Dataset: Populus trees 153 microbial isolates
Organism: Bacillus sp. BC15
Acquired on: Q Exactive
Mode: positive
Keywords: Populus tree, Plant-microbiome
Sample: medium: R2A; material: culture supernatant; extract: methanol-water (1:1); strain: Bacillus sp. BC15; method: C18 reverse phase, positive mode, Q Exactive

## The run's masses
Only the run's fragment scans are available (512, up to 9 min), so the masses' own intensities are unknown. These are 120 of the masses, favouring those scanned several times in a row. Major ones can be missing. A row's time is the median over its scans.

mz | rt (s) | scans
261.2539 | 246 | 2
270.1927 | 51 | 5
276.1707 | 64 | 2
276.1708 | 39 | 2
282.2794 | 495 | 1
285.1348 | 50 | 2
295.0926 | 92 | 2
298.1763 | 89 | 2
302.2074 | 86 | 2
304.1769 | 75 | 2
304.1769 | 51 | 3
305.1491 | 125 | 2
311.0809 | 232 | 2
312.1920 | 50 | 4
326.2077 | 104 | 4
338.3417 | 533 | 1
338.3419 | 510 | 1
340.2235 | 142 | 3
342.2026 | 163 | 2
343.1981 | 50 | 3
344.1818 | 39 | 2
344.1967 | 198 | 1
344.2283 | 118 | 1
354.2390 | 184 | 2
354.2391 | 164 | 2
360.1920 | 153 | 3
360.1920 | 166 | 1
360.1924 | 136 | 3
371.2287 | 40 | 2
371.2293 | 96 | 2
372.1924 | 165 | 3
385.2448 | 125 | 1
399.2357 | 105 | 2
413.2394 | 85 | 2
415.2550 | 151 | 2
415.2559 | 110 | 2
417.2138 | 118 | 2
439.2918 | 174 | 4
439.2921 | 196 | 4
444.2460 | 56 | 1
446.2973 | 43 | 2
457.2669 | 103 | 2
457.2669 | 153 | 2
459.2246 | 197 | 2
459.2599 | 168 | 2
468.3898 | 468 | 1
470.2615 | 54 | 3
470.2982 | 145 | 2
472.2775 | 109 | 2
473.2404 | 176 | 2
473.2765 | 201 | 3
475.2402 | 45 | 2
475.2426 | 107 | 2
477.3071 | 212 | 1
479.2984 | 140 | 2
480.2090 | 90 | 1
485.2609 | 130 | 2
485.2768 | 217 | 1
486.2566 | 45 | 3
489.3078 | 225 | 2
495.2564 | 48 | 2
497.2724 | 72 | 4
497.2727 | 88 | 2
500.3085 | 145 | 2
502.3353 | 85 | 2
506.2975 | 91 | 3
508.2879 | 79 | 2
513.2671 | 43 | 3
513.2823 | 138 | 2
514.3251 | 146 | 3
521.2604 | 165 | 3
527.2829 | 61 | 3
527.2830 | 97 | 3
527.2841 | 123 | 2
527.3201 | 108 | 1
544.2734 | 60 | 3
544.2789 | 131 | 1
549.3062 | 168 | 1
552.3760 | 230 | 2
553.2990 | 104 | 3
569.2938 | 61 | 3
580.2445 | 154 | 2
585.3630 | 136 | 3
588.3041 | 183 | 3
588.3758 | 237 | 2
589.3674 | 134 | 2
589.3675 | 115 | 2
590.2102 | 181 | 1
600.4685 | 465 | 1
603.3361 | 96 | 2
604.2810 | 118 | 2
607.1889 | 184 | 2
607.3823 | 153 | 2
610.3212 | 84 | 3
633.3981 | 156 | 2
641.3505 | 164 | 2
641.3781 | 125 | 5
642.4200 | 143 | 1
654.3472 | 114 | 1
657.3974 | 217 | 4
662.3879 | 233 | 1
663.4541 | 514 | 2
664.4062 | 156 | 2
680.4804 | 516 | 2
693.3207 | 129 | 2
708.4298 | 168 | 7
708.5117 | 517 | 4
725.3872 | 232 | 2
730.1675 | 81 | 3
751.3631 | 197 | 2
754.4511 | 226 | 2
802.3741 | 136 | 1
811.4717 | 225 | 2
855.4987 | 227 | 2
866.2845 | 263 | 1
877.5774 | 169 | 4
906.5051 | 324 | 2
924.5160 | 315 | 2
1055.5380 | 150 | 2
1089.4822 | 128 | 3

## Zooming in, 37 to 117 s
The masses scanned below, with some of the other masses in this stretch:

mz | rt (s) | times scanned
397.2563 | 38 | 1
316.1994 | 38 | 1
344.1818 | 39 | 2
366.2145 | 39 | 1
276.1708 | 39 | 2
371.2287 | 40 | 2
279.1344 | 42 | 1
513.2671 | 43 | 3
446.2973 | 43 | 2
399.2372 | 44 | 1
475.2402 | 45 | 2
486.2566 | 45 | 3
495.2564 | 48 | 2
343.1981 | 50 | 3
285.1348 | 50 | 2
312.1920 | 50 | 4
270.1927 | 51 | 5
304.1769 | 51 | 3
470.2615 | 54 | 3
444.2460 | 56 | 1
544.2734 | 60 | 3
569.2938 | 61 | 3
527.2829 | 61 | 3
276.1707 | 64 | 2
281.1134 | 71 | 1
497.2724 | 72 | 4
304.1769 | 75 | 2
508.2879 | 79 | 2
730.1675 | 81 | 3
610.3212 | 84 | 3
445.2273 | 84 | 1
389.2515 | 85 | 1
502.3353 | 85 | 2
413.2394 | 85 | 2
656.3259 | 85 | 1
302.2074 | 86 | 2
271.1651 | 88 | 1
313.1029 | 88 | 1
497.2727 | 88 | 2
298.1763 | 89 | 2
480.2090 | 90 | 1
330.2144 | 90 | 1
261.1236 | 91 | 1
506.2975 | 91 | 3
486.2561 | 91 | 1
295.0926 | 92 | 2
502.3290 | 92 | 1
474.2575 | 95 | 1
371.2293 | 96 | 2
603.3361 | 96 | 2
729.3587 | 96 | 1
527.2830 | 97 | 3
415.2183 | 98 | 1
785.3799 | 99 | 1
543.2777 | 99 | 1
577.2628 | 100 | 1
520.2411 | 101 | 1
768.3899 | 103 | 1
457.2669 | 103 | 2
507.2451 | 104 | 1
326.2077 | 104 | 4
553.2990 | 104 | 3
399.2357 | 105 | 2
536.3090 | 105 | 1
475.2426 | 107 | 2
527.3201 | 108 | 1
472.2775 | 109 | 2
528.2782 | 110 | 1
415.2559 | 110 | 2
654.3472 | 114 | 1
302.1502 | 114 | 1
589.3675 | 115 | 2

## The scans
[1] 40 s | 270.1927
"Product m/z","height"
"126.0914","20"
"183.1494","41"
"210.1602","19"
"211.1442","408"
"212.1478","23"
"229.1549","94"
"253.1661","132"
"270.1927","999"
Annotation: Ion C12H24N5O2+, likely [M+H]+ of C12H23N5O2; structure open. Estimated probability 0.99. Likely class: Carboxylic acids and derivatives.
Possible structures for C12H23N5O2 [M+H]+ (probability):
  cyclo(L-Leu-Arg), CC(C)CC1NC(=O)C(CCCNC(=N)N)NC1=O (42%)
  CCC(C)C1NC(=O)C(CCCNC(=N)N)NC1=O (in silico) (4%)
  something else (54%)
Peak assignments:
  270.1927 precursor
  253.1661 C12H21N4O2+ (NH3 lost)
  211.1442 C11H19N2O2+ (CH5N3 lost)
  210.1602 C11H20N3O+ (CH4N2O lost)
  183.1494 C10H19N2O+ (C2H5N3O lost)
  126.0914 C7H12NO+

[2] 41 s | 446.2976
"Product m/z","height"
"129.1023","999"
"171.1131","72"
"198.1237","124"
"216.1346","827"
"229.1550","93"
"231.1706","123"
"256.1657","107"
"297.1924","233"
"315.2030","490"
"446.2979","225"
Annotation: Ion C20H40N5O6+, likely [M+H]+ of C20H39N5O6; structure open. Estimated probability 0.97.
Peak assignments:
  446.2979 precursor
  315.2030 C14H27N4O4+
  297.1924 C14H25N4O3+
  256.1657 C12H22N3O3+
  231.1706 C11H23N2O3+
  229.1550 C11H21N2O3+
  216.1346 C9H18N3O3+
  198.1237 C9H16N3O2+
  171.1131 C8H15N2O2+

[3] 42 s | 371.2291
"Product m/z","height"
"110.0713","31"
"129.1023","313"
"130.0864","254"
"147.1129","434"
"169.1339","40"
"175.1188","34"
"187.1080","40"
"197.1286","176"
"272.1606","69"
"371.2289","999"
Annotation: Ion C17H31N4O5+, likely [M+H]+ of C17H30N4O5; structure open. Estimated probability 0.95.
Possible structures for C17H30N4O5 [M+H]+ (probability):
  Pyroglutamylisoleucyllysine, CCC(C)C(NC(=O)C1CCC(=O)N1)C(=O)NC(CCCCN)C(=O)O (24%)
  PyroGlu-Leu-Lys, CC(C)CC(NC(=O)C1CCC(=O)N1)C(=O)NC(CCCCN)C(=O)O (18%)
  something else (58%)
Peak assignments:
  371.2289 precursor
  272.1606 C12H22N3O4+ (C5H9NO lost)
  197.1286 C10H17N2O2+
  187.1080 C8H15N2O3+
  175.1188 C6H15N4O2+
  169.1339 C9H17N2O+
  147.1129 C6H15N2O2+
  130.0864 C6H12NO2+
  110.0713 C5H8N3+

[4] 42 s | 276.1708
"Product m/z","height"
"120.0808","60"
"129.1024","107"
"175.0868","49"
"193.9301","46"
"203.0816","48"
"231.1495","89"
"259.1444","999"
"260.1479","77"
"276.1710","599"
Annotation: Ion C15H22N3O2+, likely [M+H]+ of C15H21N3O2; structure open. Estimated probability 0.71. Likely class: Carboxylic acids and derivatives.
Possible structures for C15H21N3O2 [M+H]+ (probability):
  3-(4-aminobutyl)-6-benzylpiperazine-2,5-dione, NCCCCC1NC(=O)C(Cc2ccccc2)NC1=O (39%)
  something else (61%)
Peak assignments:
  276.1710 precursor
  259.1444 C15H19N2O2+ (NH3 lost)
  231.1495 C14H19N2O+ (CH3NO lost)
  203.0816 C11H11N2O2+ (C4H11N lost)
  175.0868 C10H11N2O+
  120.0808 C8H10N+

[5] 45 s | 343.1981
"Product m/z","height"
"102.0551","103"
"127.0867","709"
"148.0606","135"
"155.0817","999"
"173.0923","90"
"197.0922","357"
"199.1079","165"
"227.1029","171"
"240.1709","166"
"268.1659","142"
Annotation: Ion C15H27N4O5+, likely [M+H]+ of C15H26N4O5; structure open. Estimated probability 0.99. Likely class: Polypeptides.
Peak assignments:
  268.1659 C13H22N3O3+ (C2H5NO2 lost)
  240.1709 C12H22N3O2+
  227.1029 C10H15N2O4+
  199.1079 C9H15N2O3+
  197.0922 C9H13N2O3+
  173.0923 C7H13N2O3+
  155.0817 C7H11N2O2+
  148.0606 C5H10NO4+
  127.0867 C6H11N2O+
  102.0551 C4H8NO2+

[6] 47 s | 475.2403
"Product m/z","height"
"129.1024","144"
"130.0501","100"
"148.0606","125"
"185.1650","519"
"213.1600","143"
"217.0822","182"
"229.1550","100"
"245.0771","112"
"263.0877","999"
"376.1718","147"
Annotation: Ion C20H35N4O9+, likely [M+H]+ of C20H34N4O9; structure open. Estimated probability 1.00. Likely class: Polypeptides.
Peak assignments:
  376.1718 C15H26N3O8+ (C5H9NO lost)
  263.0877 C9H15N2O7+
  245.0771 C9H13N2O6+
  229.1550 C11H21N2O3+
  217.0822 C8H13N2O5+
  213.1600 C11H21N2O2+
  185.1650 C10H21N2O+
  148.0606 C5H10NO4+
  130.0501 C5H8NO3+

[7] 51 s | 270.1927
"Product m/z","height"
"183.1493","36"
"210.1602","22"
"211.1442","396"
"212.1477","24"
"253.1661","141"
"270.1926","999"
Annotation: Ion C12H24N5O2+, likely [M+H]+ of C12H23N5O2; structure open. Estimated probability 0.99. Likely class: Carboxylic acids and derivatives.
Possible structures for C12H23N5O2 [M+H]+ (probability):
  cyclo(L-Leu-Arg), CC(C)CC1NC(=O)C(CCCNC(=N)N)NC1=O (42%)
  CCC(C)C1NC(=O)C(CCCNC(=N)N)NC1=O (in silico) (4%)
  something else (54%)
Peak assignments:
  270.1926 precursor
  253.1661 C12H21N4O2+ (NH3 lost)
  211.1442 C11H19N2O2+ (CH5N3 lost)
  210.1602 C11H20N3O+ (CH4N2O lost)
  183.1493 C10H19N2O+ (C2H5N3O lost)

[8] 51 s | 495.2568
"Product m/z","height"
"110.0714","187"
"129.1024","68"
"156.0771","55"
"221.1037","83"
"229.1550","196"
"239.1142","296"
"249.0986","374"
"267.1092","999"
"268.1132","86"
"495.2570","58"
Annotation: Ion C22H35N6O7+, likely [M+H]+ of C22H34N6O7; structure open. Estimated probability 0.99. Likely class: Polypeptides.
Peak assignments:
  495.2570 precursor
  267.1092 C11H15N4O4+
  249.0986 C11H13N4O3+
  239.1142 C10H15N4O3+
  229.1550 C11H21N2O3+
  221.1037 C10H13N4O2+
  156.0771 C6H10N3O2+
  110.0714 C5H8N3+

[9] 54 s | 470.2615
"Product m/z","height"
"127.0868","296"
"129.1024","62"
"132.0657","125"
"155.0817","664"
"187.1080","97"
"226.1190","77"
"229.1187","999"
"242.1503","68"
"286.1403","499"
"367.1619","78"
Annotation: Ion C21H36N5O7+, likely [M+H]+ of C21H35N5O7; structure open. Estimated probability 0.97. Likely class: Polypeptides.
Peak assignments:
  367.1619 C16H23N4O6+
  286.1403 C12H20N3O5+
  242.1503 C11H20N3O3+
  229.1187 C10H17N2O4+
  226.1190 C10H16N3O3+
  187.1080 C8H15N2O3+
  155.0817 C7H11N2O2+
  132.0657 C5H10NO3+
  127.0868 C6H11N2O+

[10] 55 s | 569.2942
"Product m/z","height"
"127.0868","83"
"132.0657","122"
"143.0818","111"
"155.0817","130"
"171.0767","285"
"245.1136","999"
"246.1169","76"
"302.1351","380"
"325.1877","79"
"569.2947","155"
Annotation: Ion C25H41N6O9+, likely [M+H]+ of C25H40N6O9; structure open. Estimated probability 0.97. Likely class: Polypeptides.
Peak assignments:
  569.2947 precursor
  325.1877 C15H25N4O4+
  302.1351 C12H20N3O6+
  245.1136 C10H17N2O5+
  171.0767 C7H11N2O3+
  155.0817 C7H11N2O2+
  143.0818 C6H11N2O2+
  132.0657 C5H10NO3+
  127.0868 C6H11N2O+

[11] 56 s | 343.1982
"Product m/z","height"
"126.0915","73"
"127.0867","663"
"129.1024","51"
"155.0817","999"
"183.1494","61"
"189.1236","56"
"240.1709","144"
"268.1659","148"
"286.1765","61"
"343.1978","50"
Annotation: Composition C15H27N4O5+; not identified further. May be an in-source fragment. Estimated probability 0.93.
Peak assignments:
  343.1978 precursor
  286.1765 C13H24N3O4+ (C2H3NO lost)
  268.1659 C13H22N3O3+ (C2H5NO2 lost)
  240.1709 C12H22N3O2+
  189.1236 C8H17N2O3+
  183.1494 C10H19N2O+
  155.0817 C7H11N2O2+
  127.0867 C6H11N2O+
  126.0915 C7H12NO+

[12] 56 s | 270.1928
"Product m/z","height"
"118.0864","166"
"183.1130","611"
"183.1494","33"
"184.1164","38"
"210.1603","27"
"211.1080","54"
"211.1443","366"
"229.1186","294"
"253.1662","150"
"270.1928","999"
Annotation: Ion C12H24N5O2+, likely [M+H]+ of C12H23N5O2; structure open. Estimated probability 0.96. Likely class: Carboxylic acids and derivatives.
Possible structures for C12H23N5O2 [M+H]+ (probability):
  cyclo(L-Leu-Arg), CC(C)CC1NC(=O)C(CCCNC(=N)N)NC1=O (50%)
  CCC(C)C1NC(=O)C(CCCNC(=N)N)NC1=O (in silico) (6%)
  something else (44%)
Peak assignments:
  270.1928 precursor
  253.1662 C12H21N4O2+ (NH3 lost)
  211.1443 C11H19N2O2+ (CH5N3 lost)
  210.1603 C11H20N3O+ (CH4N2O lost)
  183.1494 C10H19N2O+ (C2H5N3O lost)
  183.1130 C9H15N2O2+ (C3H9N3 lost)
  118.0864 C5H12NO2+

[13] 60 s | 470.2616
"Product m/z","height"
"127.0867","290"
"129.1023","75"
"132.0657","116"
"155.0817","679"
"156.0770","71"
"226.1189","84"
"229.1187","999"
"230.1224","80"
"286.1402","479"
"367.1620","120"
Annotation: Ion C21H36N5O7+, likely [M+H]+ of C21H35N5O7; structure open. Estimated probability 0.97. Likely class: Polypeptides.
Peak assignments:
  367.1620 C16H23N4O6+
  286.1402 C12H20N3O5+
  229.1187 C10H17N2O4+
  226.1189 C10H16N3O3+
  156.0770 C6H10N3O2+
  155.0817 C7H11N2O2+
  132.0657 C5H10NO3+
  127.0867 C6H11N2O+

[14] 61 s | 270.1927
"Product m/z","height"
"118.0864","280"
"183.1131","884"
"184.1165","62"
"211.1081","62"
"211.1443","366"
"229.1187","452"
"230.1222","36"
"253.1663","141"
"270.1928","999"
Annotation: Ion C12H24N5O2+, likely [M+H]+ of C12H23N5O2; structure open. Estimated probability 0.96. Likely class: Carboxylic acids and derivatives.
Possible structures for C12H23N5O2 [M+H]+ (probability):
  cyclo(L-Leu-Arg), CC(C)CC1NC(=O)C(CCCNC(=N)N)NC1=O (50%)
  CCC(C)C1NC(=O)C(CCCNC(=N)N)NC1=O (in silico) (6%)
  something else (44%)
Peak assignments:
  270.1928 precursor
  253.1663 C12H21N4O2+ (NH3 lost)
  211.1443 C11H19N2O2+ (CH5N3 lost)
  183.1131 C9H15N2O2+ (C3H9N3 lost)
  118.0864 C5H12NO2+

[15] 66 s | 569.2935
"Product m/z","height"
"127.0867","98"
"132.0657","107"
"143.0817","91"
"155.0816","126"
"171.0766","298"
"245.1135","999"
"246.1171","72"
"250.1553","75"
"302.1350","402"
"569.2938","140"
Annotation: Ion C25H41N6O9+, likely [M+H]+ of C25H40N6O9; structure open. Estimated probability 0.97. Likely class: Polypeptides.
Peak assignments:
  569.2938 precursor
  302.1350 C12H20N3O6+
  250.1553 C13H20N3O2+
  245.1135 C10H17N2O5+
  171.0766 C7H11N2O3+
  155.0816 C7H11N2O2+
  143.0817 C6H11N2O2+
  132.0657 C5H10NO3+
  127.0867 C6H11N2O+

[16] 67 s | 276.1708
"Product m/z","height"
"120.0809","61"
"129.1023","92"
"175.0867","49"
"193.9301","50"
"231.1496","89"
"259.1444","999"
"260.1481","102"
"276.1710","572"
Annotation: Ion C15H22N3O2+, likely [M+H]+ of C15H21N3O2; structure open. Estimated probability 0.71. Likely class: Carboxylic acids and derivatives.
Possible structures for C15H21N3O2 [M+H]+ (probability):
  3-(4-aminobutyl)-6-benzylpiperazine-2,5-dione, NCCCCC1NC(=O)C(Cc2ccccc2)NC1=O (39%)
  something else (61%)
Peak assignments:
  276.1710 precursor
  259.1444 C15H19N2O2+ (NH3 lost)
  231.1496 C14H19N2O+ (CH3NO lost)
  175.0867 C10H11N2O+
  120.0809 C8H10N+

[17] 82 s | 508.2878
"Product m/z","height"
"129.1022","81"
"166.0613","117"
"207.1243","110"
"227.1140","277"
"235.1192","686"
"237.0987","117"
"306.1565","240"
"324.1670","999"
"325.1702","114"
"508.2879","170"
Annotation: Composition C23H38N7O6+; not identified further. Estimated probability 1.00. Likely class: Polypeptides. May be an in-source fragment.
Peak assignments:
  508.2879 precursor
  324.1670 C14H22N5O4+
  306.1565 C14H20N5O3+
  237.0987 C10H13N4O3+
  235.1192 C11H15N4O2+
  227.1140 C9H15N4O3+
  207.1243 C10H15N4O+
  166.0613 C7H8N3O2+

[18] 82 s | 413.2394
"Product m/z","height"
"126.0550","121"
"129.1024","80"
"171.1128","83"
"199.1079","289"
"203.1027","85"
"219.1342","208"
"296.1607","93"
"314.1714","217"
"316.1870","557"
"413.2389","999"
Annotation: Ion C19H33N4O6+, likely [M+H]+ of C19H32N4O6; structure open. Estimated probability 0.98. Likely class: Polypeptides.
Possible structures for C19H32N4O6 [M+H]+ (probability):
  CC(C)C(NC(=O)C(NC(=O)C1CCCN1C(=O)C1CCCN1)C(C)O)C(=O)O (in silico) (20%)
  something else (80%)
Peak assignments:
  413.2389 precursor
  316.1870 C14H26N3O5+ (C5H7NO lost)
  314.1714 C14H24N3O5+ (C5H9NO lost)
  296.1607 C14H22N3O4+
  219.1342 C9H19N2O4+
  203.1027 C8H15N2O4+
  199.1079 C9H15N2O3+
  171.1128 C8H15N2O2+
  126.0550 C6H8NO2+

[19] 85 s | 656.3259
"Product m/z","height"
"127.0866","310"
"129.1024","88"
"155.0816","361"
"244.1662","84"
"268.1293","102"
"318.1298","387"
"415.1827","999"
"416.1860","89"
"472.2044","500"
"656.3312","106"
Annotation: By mass alone: 155.0816 C7H11N2O2+, 127.0866 C6H11N2O+. Formula: undetermined. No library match.

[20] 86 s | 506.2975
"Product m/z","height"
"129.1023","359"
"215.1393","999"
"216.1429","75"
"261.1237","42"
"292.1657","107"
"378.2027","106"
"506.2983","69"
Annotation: Ion C25H40N5O6+, likely [M+H]+ of C25H39N5O6; structure open. Estimated probability 1.00.
Possible structures for C25H39N5O6 [M+H]+ (probability):
  CC(C)C(NC(=O)C1CCCN1C(=O)C(Cc1ccc(O)cc1)NC(=O)C(N)CCCCN)C(=O)O (in silico) (21%)
  something else (79%)
Peak assignments:
  506.2983 precursor
  378.2027 C19H28N3O5+
  292.1657 C15H22N3O3+
  261.1237 C14H17N2O3+
  215.1393 C10H19N2O3+

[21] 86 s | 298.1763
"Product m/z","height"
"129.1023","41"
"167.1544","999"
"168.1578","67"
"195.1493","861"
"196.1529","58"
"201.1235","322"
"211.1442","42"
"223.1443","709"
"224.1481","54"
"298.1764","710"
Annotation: Best ion formula, uncertain: C14H24N3O4+. Estimated probability 0.52.
Peak assignments:
  298.1764 precursor
  223.1443 C12H19N2O2+ (C2H5NO2 lost)
  211.1442 C11H19N2O2+ (C3H5NO2 lost)
  201.1235 C9H17N2O3+ (C5H7NO lost)
  195.1493 C11H19N2O+
  167.1544 C10H19N2+

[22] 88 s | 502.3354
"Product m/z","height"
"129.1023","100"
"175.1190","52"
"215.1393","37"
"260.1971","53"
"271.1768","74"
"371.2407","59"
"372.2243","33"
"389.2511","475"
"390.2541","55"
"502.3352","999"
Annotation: Ion C22H44N7O6+, likely [M+H]+ of C22H43N7O6; structure open. Estimated probability 0.99.
Peak assignments:
  502.3352 precursor
  389.2511 C16H33N6O5+
  372.2243 C16H30N5O5+
  371.2407 C16H31N6O4+
  271.1768 C12H23N4O3+
  260.1971 C12H26N3O3+
  215.1393 C10H19N2O3+
  175.1190 C6H15N4O2+

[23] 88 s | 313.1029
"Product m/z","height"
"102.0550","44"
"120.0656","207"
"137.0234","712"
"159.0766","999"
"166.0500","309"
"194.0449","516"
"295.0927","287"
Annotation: Tentatively CC(O)C(NC(=O)CNC(=O)c1cccc(O)c1O)C(=O)O or a related isomer (C13H16N2O7, [M+H]+). Estimated probability 0.59. Likely class: Carboxylic acids and derivatives.
Peak assignments:
  295.0927 C13H15N2O6+ (H2O lost)
  194.0449 C9H8NO4+
  166.0500 C8H8NO3+
  159.0766 C6H11N2O3+
  137.0234 C7H5O3+
  120.0656 C4H10NO3+
  102.0550 C4H8NO2+

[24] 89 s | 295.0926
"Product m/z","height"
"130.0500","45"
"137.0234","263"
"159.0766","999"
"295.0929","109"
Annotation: Appears at about the same time as scan 23, and the two masses fit one molecule, C13H16N2O7, as [M+H]+ there and [M+H-H2O]+ here. The ion is then C13H15N2O6+.
Peak assignments:
  295.0929 precursor
  159.0766 C6H11N2O3+
  137.0234 C7H5O3+
  130.0500 C5H8NO3+

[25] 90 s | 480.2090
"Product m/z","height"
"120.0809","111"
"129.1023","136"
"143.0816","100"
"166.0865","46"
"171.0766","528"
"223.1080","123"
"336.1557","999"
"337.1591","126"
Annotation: Ion C21H30N5O8+, likely [M+H]+ of C21H29N5O8; structure open. Estimated probability 0.98.
Possible structures for C21H29N5O8 [M+H]+ (probability):
  NCC(=O)NC(CO)C(=O)N1CC(O)CC1C(=O)NCC(=O)NC(Cc1ccccc1)C(=O)O (in silico) (18%)
  something else (82%)
Peak assignments:
  336.1557 C16H22N3O5+
  223.1080 C11H15N2O3+
  171.0766 C7H11N2O3+
  166.0865 C9H12NO2+
  143.0816 C6H11N2O2+
  120.0809 C8H10N+

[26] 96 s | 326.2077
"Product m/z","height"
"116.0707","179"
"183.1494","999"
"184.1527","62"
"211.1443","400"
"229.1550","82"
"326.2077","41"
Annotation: Ion C16H28N3O4+, likely [M+H]+ of C16H27N3O4; structure open. Estimated probability 0.98.
Possible structures for C16H27N3O4 [M+H]+ (probability):
  Pro-Ile-Pro, CCC(C)C(NC(=O)C1CCCN1)C(=O)N1CCCC1C(=O)O (40%)
  Pro-Leu-Pro, CC(C)CC(NC(=O)C1CCCN1)C(=O)N1CCCC1C(=O)O (14%)
  something else (46%)
Peak assignments:
  326.2077 precursor
  229.1550 C11H21N2O3+ (C5H7NO lost)
  211.1443 C11H19N2O2+
  183.1494 C10H19N2O+
  116.0707 C5H10NO2+

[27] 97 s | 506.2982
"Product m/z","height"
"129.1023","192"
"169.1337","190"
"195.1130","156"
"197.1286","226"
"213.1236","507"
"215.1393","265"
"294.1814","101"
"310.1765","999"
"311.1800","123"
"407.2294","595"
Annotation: Ion C25H40N5O6+, likely [M+H]+ of C25H39N5O6; structure open. Estimated probability 0.99. Likely class: Polypeptides.
Possible structures for C25H39N5O6 [M+H]+ (probability):
  CC(C)C(N)C(=O)N1CCCC1C(=O)N1CCCC1C(=O)N1CCCC1C(=O)N1CCCC1C(=O)O (in silico) (20%)
  something else (80%)
Peak assignments:
  407.2294 C20H31N4O5+ (C5H9NO lost)
  310.1765 C15H24N3O4+
  294.1814 C15H24N3O3+
  215.1393 C10H19N2O3+
  213.1236 C10H17N2O3+
  197.1286 C10H17N2O2+
  195.1130 C10H15N2O2+
  169.1337 C9H17N2O+

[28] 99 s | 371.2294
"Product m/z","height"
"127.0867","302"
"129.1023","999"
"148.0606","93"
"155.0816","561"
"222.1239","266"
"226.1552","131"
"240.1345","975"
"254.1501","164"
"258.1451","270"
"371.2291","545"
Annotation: Ion C17H31N4O5+, likely [M+H]+ of C17H30N4O5; structure open. Estimated probability 0.96.
Peak assignments:
  371.2291 precursor
  258.1451 C11H20N3O4+
  254.1501 C12H20N3O3+
  240.1345 C11H18N3O3+
  226.1552 C11H20N3O2+
  222.1239 C11H16N3O2+
  155.0816 C7H11N2O2+
  148.0606 C5H10NO4+
  127.0867 C6H11N2O+

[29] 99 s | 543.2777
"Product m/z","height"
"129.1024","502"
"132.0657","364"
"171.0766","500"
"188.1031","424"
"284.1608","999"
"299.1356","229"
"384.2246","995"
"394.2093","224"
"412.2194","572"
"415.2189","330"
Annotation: Ion C23H39N6O9+, likely [M+H]+ of C23H38N6O9; structure open. Estimated probability 0.95.
Peak assignments:
  415.2189 C18H31N4O7+
  412.2194 C18H30N5O6+
  394.2093 C18H28N5O5+
  299.1356 C12H19N4O5+
  284.1608 C13H22N3O4+
  188.1031 C7H14N3O3+
  171.0766 C7H11N2O3+
  132.0657 C5H10NO3+

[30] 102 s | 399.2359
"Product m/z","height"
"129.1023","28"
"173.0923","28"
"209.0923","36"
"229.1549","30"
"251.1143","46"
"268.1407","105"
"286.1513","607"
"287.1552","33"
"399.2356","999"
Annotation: Ion C17H31N6O5+, likely [M+H]+ of C17H30N6O5; structure open. Estimated probability 0.97.
Peak assignments:
  399.2356 precursor
  286.1513 C11H20N5O4+
  268.1407 C11H18N5O3+
  251.1143 C11H15N4O3+
  229.1549 C11H21N2O3+
  209.0923 C10H13N2O3+
  173.0923 C7H13N2O3+

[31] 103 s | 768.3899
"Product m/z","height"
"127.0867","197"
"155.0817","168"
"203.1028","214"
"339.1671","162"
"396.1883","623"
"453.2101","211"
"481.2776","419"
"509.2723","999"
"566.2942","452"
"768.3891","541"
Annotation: By mass alone: 155.0817 C7H11N2O2+, 127.0867 C6H11N2O+. Formula: undetermined. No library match.

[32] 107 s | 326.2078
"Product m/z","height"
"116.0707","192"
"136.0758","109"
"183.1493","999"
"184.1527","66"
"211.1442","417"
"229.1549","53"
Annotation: Ion C16H28N3O4+, likely [M+H]+ of C16H27N3O4; structure open. Estimated probability 1.00.
Peak assignments:
  229.1549 C11H21N2O3+ (C5H7NO lost)
  211.1442 C11H19N2O2+
  183.1493 C10H19N2O+
  136.0758 C8H10NO+
  116.0707 C5H10NO2+

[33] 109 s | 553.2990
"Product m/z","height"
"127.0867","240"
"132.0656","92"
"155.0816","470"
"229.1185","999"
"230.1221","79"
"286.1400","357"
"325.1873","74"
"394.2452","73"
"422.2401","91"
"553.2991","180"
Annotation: Ion C25H41N6O8+, likely [M+H]+ of C25H40N6O8; structure open. Estimated probability 0.91. Likely class: Polypeptides.
Peak assignments:
  553.2991 precursor
  422.2401 C20H32N5O5+
  286.1400 C12H20N3O5+
  229.1185 C10H17N2O4+
  155.0816 C7H11N2O2+
  132.0656 C5H10NO3+
  127.0867 C6H11N2O+

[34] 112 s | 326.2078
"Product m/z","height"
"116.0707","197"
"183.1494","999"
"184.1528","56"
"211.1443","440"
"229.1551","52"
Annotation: Ion C16H28N3O4+, likely [M+H]+ of C16H27N3O4; structure open. Estimated probability 0.99.
Possible structures for C16H27N3O4 [M+H]+ (probability):
  Pro-Ile-Pro, CCC(C)C(NC(=O)C1CCCN1)C(=O)N1CCCC1C(=O)O (40%)
  Pro-Leu-Pro, CC(C)CC(NC(=O)C1CCCN1)C(=O)N1CCCC1C(=O)O (14%)
  something else (46%)
Peak assignments:
  229.1551 C11H21N2O3+ (C5H7NO lost)
  211.1443 C11H19N2O2+
  183.1494 C10H19N2O+
  116.0707 C5H10NO2+

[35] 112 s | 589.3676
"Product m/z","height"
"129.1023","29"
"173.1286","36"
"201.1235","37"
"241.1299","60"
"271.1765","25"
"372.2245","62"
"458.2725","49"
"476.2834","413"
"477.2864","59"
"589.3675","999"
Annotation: Ion C25H49N8O8+, likely [M+H]+ of C25H48N8O8; structure open. Estimated probability 0.98.
Peak assignments:
  589.3675 precursor
  476.2834 C19H38N7O7+
  458.2725 C19H36N7O6+
  372.2245 C16H30N5O5+
  271.1765 C12H23N4O3+
  241.1299 C10H17N4O3+
  201.1235 C9H17N2O3+
  173.1286 C8H17N2O2+

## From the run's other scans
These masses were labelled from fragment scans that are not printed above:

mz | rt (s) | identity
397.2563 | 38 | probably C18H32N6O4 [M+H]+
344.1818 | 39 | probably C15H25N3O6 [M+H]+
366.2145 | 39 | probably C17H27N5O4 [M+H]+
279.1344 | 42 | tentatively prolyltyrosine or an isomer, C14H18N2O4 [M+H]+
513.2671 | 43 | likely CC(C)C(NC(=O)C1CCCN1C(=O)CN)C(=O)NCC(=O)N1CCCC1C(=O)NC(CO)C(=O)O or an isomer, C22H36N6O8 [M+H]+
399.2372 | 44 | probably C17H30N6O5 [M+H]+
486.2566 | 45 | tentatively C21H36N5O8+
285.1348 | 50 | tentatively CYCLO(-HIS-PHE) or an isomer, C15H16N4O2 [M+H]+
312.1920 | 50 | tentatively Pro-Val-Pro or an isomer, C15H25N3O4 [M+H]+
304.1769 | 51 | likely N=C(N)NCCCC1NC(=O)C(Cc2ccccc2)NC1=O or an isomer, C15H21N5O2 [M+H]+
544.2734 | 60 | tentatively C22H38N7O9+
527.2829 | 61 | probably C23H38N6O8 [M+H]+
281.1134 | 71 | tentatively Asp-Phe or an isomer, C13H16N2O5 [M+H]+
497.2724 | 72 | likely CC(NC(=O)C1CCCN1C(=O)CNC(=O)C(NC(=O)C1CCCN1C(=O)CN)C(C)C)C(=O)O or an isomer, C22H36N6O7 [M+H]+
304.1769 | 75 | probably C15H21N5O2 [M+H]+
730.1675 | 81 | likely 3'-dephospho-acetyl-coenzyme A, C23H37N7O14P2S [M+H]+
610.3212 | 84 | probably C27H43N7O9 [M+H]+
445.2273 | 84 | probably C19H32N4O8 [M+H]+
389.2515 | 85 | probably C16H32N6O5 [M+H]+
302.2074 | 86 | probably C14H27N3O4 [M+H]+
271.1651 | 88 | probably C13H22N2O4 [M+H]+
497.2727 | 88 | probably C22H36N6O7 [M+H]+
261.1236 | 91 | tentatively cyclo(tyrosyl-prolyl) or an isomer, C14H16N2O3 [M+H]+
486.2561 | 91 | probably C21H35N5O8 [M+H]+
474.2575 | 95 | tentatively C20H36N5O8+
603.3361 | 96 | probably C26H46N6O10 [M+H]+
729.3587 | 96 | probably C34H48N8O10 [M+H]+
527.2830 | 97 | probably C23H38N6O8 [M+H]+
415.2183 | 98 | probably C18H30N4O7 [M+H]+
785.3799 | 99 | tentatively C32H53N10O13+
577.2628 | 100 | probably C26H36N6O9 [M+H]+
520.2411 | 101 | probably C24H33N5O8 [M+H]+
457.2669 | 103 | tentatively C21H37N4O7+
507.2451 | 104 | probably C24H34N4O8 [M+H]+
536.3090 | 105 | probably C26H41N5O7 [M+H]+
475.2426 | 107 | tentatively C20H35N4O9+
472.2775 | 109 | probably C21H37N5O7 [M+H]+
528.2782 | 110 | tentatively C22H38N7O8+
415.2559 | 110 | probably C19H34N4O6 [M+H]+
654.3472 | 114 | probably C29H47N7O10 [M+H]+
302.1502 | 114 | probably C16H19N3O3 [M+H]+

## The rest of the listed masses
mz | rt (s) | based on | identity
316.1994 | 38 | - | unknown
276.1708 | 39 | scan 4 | probably C15H21N3O2 [M+H]+
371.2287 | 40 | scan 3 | probably C17H30N4O5 [M+H]+
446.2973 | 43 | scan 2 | probably C20H39N5O6 [M+H]+
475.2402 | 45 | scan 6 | probably C20H34N4O9 [M+H]+
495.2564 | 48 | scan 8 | probably C22H34N6O7 [M+H]+
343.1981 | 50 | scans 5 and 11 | probably C15H26N4O5 [M+H]+
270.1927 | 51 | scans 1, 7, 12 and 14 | probably C12H23N5O2 [M+H]+
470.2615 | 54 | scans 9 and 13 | probably C21H35N5O7 [M+H]+
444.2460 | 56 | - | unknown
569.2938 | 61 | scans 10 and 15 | probably C25H40N6O9 [M+H]+
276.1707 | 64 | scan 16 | probably C15H21N3O2 [M+H]+
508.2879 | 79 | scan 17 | C23H38N7O6+
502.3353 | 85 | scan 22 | probably C22H43N7O6 [M+H]+
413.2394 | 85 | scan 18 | probably C19H32N4O6 [M+H]+
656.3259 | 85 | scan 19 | unknown
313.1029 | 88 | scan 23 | tentatively CC(O)C(NC(=O)CNC(=O)c1cccc(O)c1O)C(=O)O or an isomer, C13H16N2O7 [M+H]+
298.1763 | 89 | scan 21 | tentatively C14H24N3O4+
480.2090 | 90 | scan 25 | probably C21H29N5O8 [M+H]+
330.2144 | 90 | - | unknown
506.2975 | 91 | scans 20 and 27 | probably C25H39N5O6 [M+H]+
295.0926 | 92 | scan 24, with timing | probably [M+H-H2O]+ of the molecule that gives 313.1029 (tentatively CC(O)C(NC(=O)CNC(=O)c1cccc(O)c1O)C(=O)O or an isomer)
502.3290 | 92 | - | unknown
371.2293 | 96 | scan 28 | probably C17H30N4O5 [M+H]+
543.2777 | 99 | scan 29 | probably C23H38N6O9 [M+H]+
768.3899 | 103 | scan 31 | unknown
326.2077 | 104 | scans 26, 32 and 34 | probably C16H27N3O4 [M+H]+
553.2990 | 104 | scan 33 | probably C25H40N6O8 [M+H]+
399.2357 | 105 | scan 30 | probably C17H30N6O5 [M+H]+
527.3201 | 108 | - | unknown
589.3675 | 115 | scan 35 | probably C25H48N8O8 [M+H]+

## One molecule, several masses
- At 88 s, 2 masses probably come from one molecule, tentatively CC(O)C(NC(=O)CNC(=O)c1cccc(O)c1O)C(=O)O or an isomer (C13H16N2O7): 313.1029 [M+H]+ and 295.0926 [M+H-H2O]+.